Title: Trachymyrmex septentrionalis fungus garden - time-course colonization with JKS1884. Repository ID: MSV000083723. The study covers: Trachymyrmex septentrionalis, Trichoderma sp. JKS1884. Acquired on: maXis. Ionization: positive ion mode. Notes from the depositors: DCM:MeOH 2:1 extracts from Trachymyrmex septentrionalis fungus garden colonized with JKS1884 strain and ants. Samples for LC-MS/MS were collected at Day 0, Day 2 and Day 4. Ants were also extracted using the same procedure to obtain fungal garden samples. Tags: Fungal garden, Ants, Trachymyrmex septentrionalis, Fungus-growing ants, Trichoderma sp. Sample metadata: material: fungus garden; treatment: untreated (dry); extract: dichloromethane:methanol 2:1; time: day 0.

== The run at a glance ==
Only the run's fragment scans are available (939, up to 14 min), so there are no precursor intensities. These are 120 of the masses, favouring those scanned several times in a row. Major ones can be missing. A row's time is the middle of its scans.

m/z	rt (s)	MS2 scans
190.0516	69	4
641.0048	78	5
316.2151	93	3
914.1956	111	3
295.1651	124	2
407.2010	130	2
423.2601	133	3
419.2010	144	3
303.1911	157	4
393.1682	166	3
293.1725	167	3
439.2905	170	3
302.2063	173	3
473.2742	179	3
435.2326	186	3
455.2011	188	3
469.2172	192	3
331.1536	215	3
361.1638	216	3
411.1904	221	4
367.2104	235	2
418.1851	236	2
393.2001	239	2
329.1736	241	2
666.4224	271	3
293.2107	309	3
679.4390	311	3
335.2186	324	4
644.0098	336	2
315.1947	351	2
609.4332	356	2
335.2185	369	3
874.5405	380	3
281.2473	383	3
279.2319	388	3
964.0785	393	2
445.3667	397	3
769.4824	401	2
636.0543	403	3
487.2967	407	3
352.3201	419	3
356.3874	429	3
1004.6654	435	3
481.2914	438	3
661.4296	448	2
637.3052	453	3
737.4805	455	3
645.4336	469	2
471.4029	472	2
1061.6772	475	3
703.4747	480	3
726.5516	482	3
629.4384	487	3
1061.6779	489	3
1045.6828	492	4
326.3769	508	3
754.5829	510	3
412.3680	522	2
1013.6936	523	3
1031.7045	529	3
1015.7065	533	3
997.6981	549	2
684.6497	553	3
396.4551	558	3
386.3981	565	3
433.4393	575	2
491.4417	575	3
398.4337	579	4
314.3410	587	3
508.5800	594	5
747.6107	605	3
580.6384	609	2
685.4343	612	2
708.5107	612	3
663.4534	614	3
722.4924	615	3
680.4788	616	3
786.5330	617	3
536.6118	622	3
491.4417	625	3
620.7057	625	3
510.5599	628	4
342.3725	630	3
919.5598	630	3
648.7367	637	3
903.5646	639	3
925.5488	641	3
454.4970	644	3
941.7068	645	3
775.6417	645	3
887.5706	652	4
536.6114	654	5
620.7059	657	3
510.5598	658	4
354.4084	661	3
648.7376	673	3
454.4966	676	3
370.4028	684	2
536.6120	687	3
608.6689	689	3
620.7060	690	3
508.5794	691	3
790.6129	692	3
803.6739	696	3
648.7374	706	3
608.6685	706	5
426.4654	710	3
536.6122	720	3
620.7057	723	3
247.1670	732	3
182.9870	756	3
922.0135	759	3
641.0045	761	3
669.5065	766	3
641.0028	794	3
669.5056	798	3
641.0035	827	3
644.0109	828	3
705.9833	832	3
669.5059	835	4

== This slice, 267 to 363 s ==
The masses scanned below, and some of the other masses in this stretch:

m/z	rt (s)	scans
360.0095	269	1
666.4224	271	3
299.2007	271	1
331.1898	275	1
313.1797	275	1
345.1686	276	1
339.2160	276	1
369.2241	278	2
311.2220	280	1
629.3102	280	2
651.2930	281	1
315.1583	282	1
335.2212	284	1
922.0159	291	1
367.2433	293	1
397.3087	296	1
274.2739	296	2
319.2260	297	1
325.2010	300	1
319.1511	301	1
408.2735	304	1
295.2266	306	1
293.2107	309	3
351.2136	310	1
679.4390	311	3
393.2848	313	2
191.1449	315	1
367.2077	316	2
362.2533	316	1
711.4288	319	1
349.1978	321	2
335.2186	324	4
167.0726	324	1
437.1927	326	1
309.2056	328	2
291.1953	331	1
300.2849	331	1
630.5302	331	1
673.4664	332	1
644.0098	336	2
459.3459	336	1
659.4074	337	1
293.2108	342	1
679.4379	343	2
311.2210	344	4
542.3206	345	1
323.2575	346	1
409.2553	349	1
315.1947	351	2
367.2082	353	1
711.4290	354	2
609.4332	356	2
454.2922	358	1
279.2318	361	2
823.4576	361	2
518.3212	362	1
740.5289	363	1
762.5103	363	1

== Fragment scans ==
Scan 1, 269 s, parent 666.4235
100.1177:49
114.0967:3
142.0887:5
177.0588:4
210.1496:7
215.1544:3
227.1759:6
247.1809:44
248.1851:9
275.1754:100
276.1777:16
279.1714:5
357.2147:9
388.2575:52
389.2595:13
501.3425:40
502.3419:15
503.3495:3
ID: C37H56N5O6+; most likely C37H55N5O6 as [M+H]+. No structure assigned. Estimated probability 0.81.
Fragment ions:
  210.1496 = C12H20NO2+
  227.1759 = C12H23N2O2+
  247.1809 = C15H23N2O+
  279.1714 = C15H23N2O3+
  357.2147 = C16H29N4O5+
  388.2575 = C17H34N5O5+

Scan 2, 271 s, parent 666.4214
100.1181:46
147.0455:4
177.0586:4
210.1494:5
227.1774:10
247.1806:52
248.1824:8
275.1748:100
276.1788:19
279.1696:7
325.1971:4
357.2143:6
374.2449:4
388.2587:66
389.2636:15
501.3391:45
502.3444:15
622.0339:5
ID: C37H56N5O6+; most likely C37H55N5O6 as [M+H]+. No structure assigned. Estimated probability 0.80. Class: Carboxylic acids and derivatives.
Fragment ions:
  210.1494 = C12H20NO2+
  227.1774 = C12H23N2O2+
  357.2143 = C16H29N4O5+
  374.2449 = C21H32N3O3+
  388.2587 = C17H34N5O5+
  501.3391 = C34H45O3+ (C3H11N5O3 lost)

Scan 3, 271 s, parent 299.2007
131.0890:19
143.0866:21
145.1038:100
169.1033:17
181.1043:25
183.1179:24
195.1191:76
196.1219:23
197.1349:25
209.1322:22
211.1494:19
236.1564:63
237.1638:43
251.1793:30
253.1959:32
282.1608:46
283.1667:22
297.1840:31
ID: The ion is C20H27O2+.

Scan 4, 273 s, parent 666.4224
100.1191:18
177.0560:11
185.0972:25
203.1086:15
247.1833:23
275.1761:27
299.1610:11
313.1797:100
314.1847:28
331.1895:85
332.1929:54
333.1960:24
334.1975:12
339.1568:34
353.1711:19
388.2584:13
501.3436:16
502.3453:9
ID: C37H56N5O6+; most likely C37H55N5O6 as [M+H]+. No structure assigned. Estimated probability 0.75. Class: Carboxylic acids and derivatives. A better scan would help confirm this.
Fragment ions:
  177.0560 = C10H9O3+
  185.0972 = C13H13O+
  203.1086 = C13H15O2+
  247.1833 = C15H23N2O+
  275.1761 = C16H23N2O2+
  299.1610 = C14H23N2O5+
  331.1895 = C15H27N2O6+
  332.1929 = C13H26N5O5+
  339.1568 = C16H23N2O6+
  388.2584 = C17H34N5O5+
  501.3436 = C28H45N4O4+ (C9H11NO2 lost)
  502.3453 = C32H44N3O2+ (C5H12N2O4 lost)

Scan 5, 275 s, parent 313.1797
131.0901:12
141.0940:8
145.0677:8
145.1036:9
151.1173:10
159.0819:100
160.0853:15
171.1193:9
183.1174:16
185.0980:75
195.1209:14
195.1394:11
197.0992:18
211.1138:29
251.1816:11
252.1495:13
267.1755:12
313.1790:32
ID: C20H25O3+; most likely C20H24O3 as [M+H]+. No structure assigned. Estimated probability 0.77. Class: Prenol lipids.
Fragment ions:
  159.0819 = C11H11O+ (C9H14O2 lost)
  183.1174 = C14H15+ (C6H10O3 lost)
  185.0980 = C13H13O+ (C7H12O2 lost)
  195.1394 = C12H19O2+ (C8H6O lost)
  211.1138 = C15H15O+ (C5H10O2 lost)
  251.1816 = C19H23+ (CH2O3 lost)
  267.1755 = C19H23O+ (CH2O2 lost)
  313.1790 = C20H25O3+ precursor
Candidates, with the chance of each:
  C=C(C)c1ccc2c(c1)C(=O)CC1C(C)(C(=O)O)CCCC21C as [M+H]+ (in silico) (9%)
  15-Hydroxy-7-oxodehydroabietic acid, CC(C)(O)c1ccc2c(c1)C(=O)CC1C(C)(C(=O)O)CCCC21C as [M+H-H2O]+ (8%)
  other (83%)

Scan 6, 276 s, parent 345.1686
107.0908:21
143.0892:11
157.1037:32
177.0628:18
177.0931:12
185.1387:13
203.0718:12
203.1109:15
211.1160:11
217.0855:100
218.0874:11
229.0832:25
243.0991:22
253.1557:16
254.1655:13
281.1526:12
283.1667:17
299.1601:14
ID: The ion is C20H25O5+. A better scan would help confirm this. Some main peaks are unassigned, so the spectrum may be mixed.

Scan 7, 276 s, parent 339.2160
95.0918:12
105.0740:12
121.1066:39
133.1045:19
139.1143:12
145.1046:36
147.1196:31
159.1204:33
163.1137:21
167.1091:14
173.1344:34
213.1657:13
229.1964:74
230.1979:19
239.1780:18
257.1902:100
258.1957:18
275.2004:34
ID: C19H31O5+; most likely C19H30O5 as [M+H]+. No structure assigned. A better scan would help confirm this. Estimated probability 0.78.
Fragment ions:
  163.1137 = C11H15O+ (C8H16O4 lost)
  173.1344 = C13H17+ (C6H14O5 lost)
  213.1657 = C16H21+
  229.1964 = C17H25+ (C2H6O5 lost)
  257.1902 = C18H25O+
  275.2004 = C18H27O2+ (CH2O2 + H2O lost)

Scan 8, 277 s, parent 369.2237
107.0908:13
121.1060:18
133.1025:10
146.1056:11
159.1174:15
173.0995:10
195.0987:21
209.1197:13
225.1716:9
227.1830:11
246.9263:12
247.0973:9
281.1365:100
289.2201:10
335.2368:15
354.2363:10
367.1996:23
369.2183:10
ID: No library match. Formula: undetermined. Low-mass fragments fit 159.1174 C12H15+, 133.1025 C10H13+.

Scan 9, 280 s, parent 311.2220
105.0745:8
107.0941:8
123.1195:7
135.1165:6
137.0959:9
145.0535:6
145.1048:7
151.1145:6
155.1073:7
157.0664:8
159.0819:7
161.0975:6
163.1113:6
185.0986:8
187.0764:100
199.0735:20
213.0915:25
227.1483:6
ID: Tentative composition C18H31O4+. A better scan would help confirm this. Some main peaks are unassigned, so the spectrum may be mixed.

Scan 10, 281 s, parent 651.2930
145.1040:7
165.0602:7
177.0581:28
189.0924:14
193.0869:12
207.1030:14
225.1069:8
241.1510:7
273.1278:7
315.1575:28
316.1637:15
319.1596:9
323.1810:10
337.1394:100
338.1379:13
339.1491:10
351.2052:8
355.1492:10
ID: The ion is C38H44NaO8+. Another ion of the same compound would help confirm this.

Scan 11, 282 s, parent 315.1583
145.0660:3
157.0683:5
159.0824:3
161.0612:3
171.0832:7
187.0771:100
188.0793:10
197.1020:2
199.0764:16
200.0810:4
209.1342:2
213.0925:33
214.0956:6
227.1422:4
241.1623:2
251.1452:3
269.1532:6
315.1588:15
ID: Tentatively CC(=O)c1ccc2c(c1)C(=O)CC1C(C)(C(=O)O)CCCC21C (C19H22O4, [M+H]+). Estimated probability 0.60. Class: Prenol lipids.
Fragment ions:
  187.0771 = C12H11O2+ (C7H12O2 lost)
  199.0764 = C13H11O2+ (C6H12O2 lost)
  213.0925 = C14H13O2+ (C5H10O2 lost)
  269.1532 = C18H21O2+ (CH2O2 lost)
  315.1588 = C19H23O4+ precursor
Candidates for C19H22O4 [M+H]+, with the chance of each:
  CC(=O)c1ccc2c(c1)C(=O)CC1C(C)(C(=O)O)CCCC21C (60%)
  other (40%)

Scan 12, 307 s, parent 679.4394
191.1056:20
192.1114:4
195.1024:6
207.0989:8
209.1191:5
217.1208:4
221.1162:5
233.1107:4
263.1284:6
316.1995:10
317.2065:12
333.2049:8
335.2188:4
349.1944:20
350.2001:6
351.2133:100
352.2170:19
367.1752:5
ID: Tentative composition C36H64NaO10+. Estimated probability 0.69.
Fragment ions:
  191.1056 = C10H16NaO2+
  195.1024 = C11H15O3+
  207.0989 = C10H16NaO3+
  209.1191 = C12H17O3+
  221.1162 = C11H18NaO3+
  333.2049 = C18H30NaO4+
  351.2133 = C27H27+

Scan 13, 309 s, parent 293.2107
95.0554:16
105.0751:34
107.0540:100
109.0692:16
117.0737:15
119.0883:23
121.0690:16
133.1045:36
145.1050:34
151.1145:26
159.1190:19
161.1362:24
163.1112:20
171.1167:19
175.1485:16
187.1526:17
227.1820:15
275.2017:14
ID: The ion is C18H29O3+. A better scan would help confirm this. Some main peaks are unassigned, so the spectrum may be mixed.

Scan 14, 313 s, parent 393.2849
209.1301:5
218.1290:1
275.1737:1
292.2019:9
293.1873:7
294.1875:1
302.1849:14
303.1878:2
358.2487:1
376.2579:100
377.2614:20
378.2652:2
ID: Tentative composition C21H37N4O3+. Another ion of the same compound would help confirm this.

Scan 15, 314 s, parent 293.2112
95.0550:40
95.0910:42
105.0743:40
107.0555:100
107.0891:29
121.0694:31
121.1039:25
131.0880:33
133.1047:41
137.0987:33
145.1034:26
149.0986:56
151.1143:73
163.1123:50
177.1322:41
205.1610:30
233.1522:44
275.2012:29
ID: The ion is C18H29O3+. Some main peaks are unassigned, so the spectrum may be mixed.

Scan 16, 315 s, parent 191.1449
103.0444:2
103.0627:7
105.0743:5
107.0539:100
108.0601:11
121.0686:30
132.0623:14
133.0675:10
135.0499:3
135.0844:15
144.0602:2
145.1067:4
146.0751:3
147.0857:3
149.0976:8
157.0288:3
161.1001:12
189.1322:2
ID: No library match. Tentative formulas, best first: C10H23OS+, score 0.12. Mass differences fit C4H8 to 135.0844. Low-mass fragments fit 149.0976 C10H13O+.

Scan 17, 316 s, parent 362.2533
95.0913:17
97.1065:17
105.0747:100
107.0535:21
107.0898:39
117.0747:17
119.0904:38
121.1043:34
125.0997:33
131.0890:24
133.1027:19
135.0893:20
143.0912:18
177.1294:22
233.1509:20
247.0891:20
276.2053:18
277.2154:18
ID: Tentative composition C18H36NO6+. Another ion of the same compound would help confirm this. Some main peaks are unassigned, so the spectrum may be mixed.

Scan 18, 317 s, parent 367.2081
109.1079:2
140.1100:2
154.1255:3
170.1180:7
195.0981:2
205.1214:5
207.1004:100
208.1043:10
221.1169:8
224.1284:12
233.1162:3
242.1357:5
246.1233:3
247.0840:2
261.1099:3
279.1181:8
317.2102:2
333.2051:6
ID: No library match. Formula: undetermined.

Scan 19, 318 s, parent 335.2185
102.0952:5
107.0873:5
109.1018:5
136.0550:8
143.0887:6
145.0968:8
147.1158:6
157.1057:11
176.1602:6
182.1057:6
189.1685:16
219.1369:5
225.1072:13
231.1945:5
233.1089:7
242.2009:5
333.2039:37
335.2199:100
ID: C18H32NaO4+; most likely C18H32O4 as [M+Na]+. No structure assigned.

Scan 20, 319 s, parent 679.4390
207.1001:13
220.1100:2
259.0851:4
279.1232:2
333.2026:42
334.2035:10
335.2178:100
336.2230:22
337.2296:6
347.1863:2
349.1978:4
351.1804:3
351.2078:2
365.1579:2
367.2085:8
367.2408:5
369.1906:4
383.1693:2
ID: Tentative composition C36H64NaO10+. A better scan would help confirm this.

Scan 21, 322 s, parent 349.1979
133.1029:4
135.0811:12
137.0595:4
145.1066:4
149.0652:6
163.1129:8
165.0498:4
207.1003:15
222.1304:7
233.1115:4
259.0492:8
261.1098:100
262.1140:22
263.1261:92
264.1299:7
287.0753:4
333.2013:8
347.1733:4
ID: Tentative composition C18H30NaO5+. Another ion of the same compound would help confirm this. Estimated probability 0.75.
Fragment ions:
  135.0811 = C9H11O+
  137.0595 = C8H9O2+
  163.1129 = C11H15O+ (C7H15NaO4 lost)
  207.1003 = C10H16NaO3+ (C8H14O2 lost)
  261.1098 = C13H18NaO4+ (C5H12O lost)
  263.1261 = C13H20NaO4+ (C5H10O lost)

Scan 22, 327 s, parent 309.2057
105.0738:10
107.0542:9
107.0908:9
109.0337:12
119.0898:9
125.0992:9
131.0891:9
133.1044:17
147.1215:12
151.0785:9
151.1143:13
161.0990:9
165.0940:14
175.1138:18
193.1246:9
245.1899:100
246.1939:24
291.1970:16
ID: The ion is C18H29O4+. A better scan would help confirm this. Estimated probability 0.95.
Fragment ions:
  175.1138 = C12H15O+ (C6H14O3 lost)
  193.1246 = C12H17O2+ (C6H12O2 lost)
  245.1899 = C17H25O+ (CH2O2 + H2O lost)
  291.1970 = C18H27O3+ (H2O lost)
Candidates for C18H28O4 [M+H]+, with the chance of each:
  CC(C)CC1C(=O)OC2OC3(C)CCC4C(C)CCC1C24O3 (17%)
  CCCCC1C(=O)OC2OC3(C)CCC4C(C)CCC1C24O3 (14%)
  16-B1-PhytoP (LMFA02030004), CCC(O)C=CC1=C(CCCCCCCC(=O)O)C(=O)CC1 (4%)
  other (65%)

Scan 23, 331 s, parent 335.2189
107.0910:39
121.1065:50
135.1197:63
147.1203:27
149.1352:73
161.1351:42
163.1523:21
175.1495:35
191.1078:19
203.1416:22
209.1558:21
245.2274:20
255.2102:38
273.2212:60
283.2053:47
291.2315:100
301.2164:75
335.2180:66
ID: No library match. Formula: undetermined. Mass differences fit CO2 to 291.2315.

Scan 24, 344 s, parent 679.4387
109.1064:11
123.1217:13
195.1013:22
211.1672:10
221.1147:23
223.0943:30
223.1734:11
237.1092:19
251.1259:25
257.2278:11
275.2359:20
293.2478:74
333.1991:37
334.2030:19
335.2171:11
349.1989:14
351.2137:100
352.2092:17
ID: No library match. Formula: undetermined.

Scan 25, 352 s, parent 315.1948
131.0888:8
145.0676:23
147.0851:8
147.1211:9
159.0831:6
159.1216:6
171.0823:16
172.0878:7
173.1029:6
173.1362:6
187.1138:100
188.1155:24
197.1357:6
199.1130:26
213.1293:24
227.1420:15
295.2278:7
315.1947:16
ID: Tentatively CC(C)c1ccc2c(c1)C(=O)CC1C(C)(C(=O)O)CCCC21C or a related isomer (C20H26O3, [M+H]+). A better scan would help confirm this. Estimated probability 0.60.
Fragment ions:
  171.0823 = C12H11O+ (C8H16O2 lost)
  187.1138 = C13H15O+ (C7H12O2 lost)
  199.1130 = C14H15O+ (C6H12O2 lost)
  213.1293 = C15H17O+ (C5H10O2 lost)
  315.1947 = C20H27O3+ precursor
Candidates for C20H26O3 [M+H]+, with the chance of each:
  CC(C)c1ccc2c(c1)C(=O)CC1C(C)(C(=O)O)CCCC21C (38%)
  other (62%)

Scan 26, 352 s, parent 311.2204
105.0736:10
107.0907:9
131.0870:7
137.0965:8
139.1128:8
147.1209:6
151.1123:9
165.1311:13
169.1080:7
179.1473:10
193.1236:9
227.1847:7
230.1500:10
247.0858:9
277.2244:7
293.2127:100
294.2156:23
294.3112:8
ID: C18H31O4+; most likely C18H30O4 as [M+H]+. No structure assigned. Estimated probability 0.81.
Fragment ions:
  131.0870 = C10H11+
  137.0965 = C9H13O+ (C9H18O3 lost)
  139.1128 = C9H15O+ (C9H16O3 lost)
  151.1123 = C10H15O+ (C8H16O3 lost)
  193.1236 = C12H17O2+ (C6H14O2 lost)
  293.2127 = C18H29O3+ (H2O lost)

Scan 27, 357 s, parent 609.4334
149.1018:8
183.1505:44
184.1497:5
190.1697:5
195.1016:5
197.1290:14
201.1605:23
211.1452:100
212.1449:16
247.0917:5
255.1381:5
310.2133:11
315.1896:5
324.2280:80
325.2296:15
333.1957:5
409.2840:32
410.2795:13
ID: C31H57N6O6+; most likely C31H56N6O6 as [M+H]+. No structure assigned. Estimated probability 0.79.
Fragment ions:
  183.1505 = C10H19N2O+
  195.1016 = C11H15O3+
  197.1290 = C10H17N2O2+
  201.1605 = C10H21N2O2+
  211.1452 = C11H19N2O2+
  212.1449 = C15H18N+
  310.2133 = C16H28N3O3+
  409.2840 = C21H37N4O4+
  410.2795 = C20H36N5O4+ (C11H21NO2 lost)
Candidates for C31H56N6O6 [M+H]+, with the chance of each:
  CCC(C)C(NC(=O)C1CCCN1)C(=O)NC(CC(C)C)C(=O)NC(C)(C)C(=O)N1CCCC1C(=O)NC(CO)C(C)C (12%)
  other (88%)

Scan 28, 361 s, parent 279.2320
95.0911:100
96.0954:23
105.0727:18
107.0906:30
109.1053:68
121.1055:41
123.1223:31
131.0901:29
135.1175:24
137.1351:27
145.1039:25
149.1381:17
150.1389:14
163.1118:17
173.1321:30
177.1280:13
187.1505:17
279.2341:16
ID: The ion is C18H31O2+. A better scan would help confirm this. Some main peaks are unassigned, so the spectrum may be mixed.

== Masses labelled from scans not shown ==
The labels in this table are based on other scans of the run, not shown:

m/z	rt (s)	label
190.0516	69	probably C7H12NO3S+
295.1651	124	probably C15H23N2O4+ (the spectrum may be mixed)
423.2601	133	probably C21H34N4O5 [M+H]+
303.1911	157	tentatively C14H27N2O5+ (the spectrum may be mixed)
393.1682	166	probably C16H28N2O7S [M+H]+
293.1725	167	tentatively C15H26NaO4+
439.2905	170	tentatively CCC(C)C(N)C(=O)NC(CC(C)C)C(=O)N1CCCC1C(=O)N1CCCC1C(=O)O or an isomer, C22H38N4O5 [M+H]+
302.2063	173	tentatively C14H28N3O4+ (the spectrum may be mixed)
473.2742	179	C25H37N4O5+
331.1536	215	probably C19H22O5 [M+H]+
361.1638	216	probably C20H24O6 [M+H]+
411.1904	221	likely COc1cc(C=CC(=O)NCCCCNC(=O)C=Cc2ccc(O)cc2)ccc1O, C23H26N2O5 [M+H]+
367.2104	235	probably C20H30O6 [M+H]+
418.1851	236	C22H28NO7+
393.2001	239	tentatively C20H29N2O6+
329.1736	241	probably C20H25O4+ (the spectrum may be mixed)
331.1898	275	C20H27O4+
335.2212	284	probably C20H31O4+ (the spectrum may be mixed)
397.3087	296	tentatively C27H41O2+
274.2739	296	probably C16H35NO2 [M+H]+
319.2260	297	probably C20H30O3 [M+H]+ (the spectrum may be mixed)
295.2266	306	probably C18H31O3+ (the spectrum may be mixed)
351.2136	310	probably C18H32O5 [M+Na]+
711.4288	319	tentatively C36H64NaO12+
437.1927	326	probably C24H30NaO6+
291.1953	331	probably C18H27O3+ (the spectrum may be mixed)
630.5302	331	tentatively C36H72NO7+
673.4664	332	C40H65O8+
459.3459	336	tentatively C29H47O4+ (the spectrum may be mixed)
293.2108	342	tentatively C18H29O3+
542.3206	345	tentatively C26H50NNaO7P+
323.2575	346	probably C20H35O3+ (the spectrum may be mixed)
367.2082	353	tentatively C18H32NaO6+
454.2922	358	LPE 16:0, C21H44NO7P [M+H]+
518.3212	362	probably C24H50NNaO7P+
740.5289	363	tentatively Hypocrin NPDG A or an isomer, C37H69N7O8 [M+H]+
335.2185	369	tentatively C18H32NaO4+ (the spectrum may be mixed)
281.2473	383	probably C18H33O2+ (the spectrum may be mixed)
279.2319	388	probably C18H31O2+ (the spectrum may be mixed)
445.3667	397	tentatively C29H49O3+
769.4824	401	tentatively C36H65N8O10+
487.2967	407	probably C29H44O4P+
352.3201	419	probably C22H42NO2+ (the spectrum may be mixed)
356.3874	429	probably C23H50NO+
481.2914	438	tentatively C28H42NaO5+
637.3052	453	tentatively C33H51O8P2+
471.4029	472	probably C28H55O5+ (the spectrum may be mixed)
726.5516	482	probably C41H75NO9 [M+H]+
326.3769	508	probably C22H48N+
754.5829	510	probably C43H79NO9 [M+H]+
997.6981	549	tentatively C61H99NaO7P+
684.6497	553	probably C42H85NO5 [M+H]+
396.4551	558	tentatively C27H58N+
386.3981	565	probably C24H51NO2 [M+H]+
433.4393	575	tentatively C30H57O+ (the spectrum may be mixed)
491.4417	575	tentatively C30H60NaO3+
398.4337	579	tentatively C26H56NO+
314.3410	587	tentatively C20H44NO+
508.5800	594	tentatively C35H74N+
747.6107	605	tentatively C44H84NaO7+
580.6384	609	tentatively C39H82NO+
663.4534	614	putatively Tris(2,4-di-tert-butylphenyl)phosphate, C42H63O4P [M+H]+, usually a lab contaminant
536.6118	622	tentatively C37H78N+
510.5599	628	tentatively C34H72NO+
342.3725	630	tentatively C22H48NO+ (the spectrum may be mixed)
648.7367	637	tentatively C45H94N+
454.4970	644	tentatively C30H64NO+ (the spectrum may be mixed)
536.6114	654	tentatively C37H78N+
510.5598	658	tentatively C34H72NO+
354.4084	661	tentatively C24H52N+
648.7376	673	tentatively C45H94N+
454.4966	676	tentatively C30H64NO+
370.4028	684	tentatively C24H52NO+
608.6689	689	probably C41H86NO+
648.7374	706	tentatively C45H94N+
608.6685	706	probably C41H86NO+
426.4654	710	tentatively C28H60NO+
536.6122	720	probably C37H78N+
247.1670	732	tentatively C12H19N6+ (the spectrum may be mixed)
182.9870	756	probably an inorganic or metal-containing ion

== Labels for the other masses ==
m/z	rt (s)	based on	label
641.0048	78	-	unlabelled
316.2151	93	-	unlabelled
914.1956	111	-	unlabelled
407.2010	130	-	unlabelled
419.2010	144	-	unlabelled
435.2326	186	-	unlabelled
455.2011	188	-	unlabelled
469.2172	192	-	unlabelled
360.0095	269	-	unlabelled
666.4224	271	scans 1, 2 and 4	probably C37H55N5O6 [M+H]+
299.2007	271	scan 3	probably C20H27O2+
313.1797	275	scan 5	probably C20H24O3 [M+H]+
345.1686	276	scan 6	probably C20H25O5+ (the spectrum may be mixed)
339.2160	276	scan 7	probably C19H30O5 [M+H]+
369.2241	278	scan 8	unlabelled
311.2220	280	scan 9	tentatively C18H31O4+ (the spectrum may be mixed)
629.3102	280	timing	probably [2M+H]+ of the molecule that gives 315.1583 (tentatively CC(=O)c1ccc2c(c1)C(=O)CC1C(C)(C(=O)O)CCCC21C)
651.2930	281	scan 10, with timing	probably [2M+Na]+ of the molecule that gives 315.1583 (tentatively CC(=O)c1ccc2c(c1)C(=O)CC1C(C)(C(=O)O)CCCC21C)
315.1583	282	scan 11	tentatively CC(=O)c1ccc2c(c1)C(=O)CC1C(C)(C(=O)O)CCCC21C, C19H22O4 [M+H]+
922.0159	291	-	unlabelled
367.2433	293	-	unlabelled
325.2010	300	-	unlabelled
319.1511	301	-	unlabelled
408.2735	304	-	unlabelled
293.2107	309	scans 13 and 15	probably C18H29O3+ (the spectrum may be mixed)
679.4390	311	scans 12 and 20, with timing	probably [2M+Na]+ of the molecule that gives 351.2136 (C18H32O5)
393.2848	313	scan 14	tentatively C21H37N4O3+
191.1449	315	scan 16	unlabelled
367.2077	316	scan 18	unlabelled
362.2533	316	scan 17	tentatively C18H36NO6+ (the spectrum may be mixed)
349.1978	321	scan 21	tentatively C18H30NaO5+
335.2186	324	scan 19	probably C18H32O4 [M+Na]+
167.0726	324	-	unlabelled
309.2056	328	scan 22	probably C18H29O4+
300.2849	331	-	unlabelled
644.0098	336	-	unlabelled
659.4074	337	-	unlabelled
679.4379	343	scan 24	unlabelled
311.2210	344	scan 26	probably C18H30O4 [M+H]+
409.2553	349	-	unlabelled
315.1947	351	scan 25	tentatively CC(C)c1ccc2c(c1)C(=O)CC1C(C)(C(=O)O)CCCC21C or an isomer, C20H26O3 [M+H]+
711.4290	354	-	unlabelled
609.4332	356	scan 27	probably C31H56N6O6 [M+H]+
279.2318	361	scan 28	probably C18H31O2+ (the spectrum may be mixed)
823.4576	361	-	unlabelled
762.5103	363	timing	probably [M+Na]+ of the molecule that gives 740.5289 (tentatively Hypocrin NPDG A or an isomer)
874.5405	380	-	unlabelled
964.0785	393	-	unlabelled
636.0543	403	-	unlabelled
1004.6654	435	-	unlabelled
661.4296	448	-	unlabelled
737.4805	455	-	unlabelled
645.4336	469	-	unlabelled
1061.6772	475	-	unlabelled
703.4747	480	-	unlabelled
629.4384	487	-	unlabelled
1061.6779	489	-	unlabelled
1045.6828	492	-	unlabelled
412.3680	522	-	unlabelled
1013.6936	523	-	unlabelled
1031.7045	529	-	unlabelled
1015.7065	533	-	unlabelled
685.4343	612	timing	probably [M+Na]+ of the molecule that gives 663.4534 (putatively Tris(2,4-di-tert-butylphenyl)phosphate), usually a lab contaminant
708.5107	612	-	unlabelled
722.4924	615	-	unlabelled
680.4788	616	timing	probably [M+NH4]+ of the molecule that gives 663.4534 (putatively Tris(2,4-di-tert-butylphenyl)phosphate), usually a lab contaminant
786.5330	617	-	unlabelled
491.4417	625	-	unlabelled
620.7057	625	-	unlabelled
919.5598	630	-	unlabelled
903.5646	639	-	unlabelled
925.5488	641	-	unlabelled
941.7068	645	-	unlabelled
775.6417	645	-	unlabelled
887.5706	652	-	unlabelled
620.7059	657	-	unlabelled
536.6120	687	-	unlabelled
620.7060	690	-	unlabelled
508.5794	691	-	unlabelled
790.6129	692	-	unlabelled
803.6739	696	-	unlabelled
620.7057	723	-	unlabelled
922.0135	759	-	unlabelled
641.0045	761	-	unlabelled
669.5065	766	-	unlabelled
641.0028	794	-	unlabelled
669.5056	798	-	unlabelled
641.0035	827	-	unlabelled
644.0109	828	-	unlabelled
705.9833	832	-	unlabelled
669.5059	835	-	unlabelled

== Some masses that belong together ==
- At 282 s, 3 masses probably come from one molecule, tentatively CC(=O)c1ccc2c(c1)C(=O)CC1C(C)(C(=O)O)CCCC21C (C19H22O4): 315.1583 [M+H]+, 629.3102 [2M+H]+ and 651.2930 [2M+Na]+.
- At 310 s, 2 masses probably come from one molecule, C18H32O5: 351.2136 [M+Na]+ and 679.4390 [2M+Na]+.
- At 363 s, 2 masses probably come from one molecule, tentatively Hypocrin NPDG A or an isomer (C37H69N7O8): 740.5289 [M+H]+ and 762.5103 [M+Na]+.
- At 614 s, 3 masses probably come from one molecule, putatively Tris(2,4-di-tert-butylphenyl)phosphate (C42H63O4P), usually a lab contaminant: 663.4534 [M+H]+, 685.4343 [M+Na]+ and 680.4788 [M+NH4]+.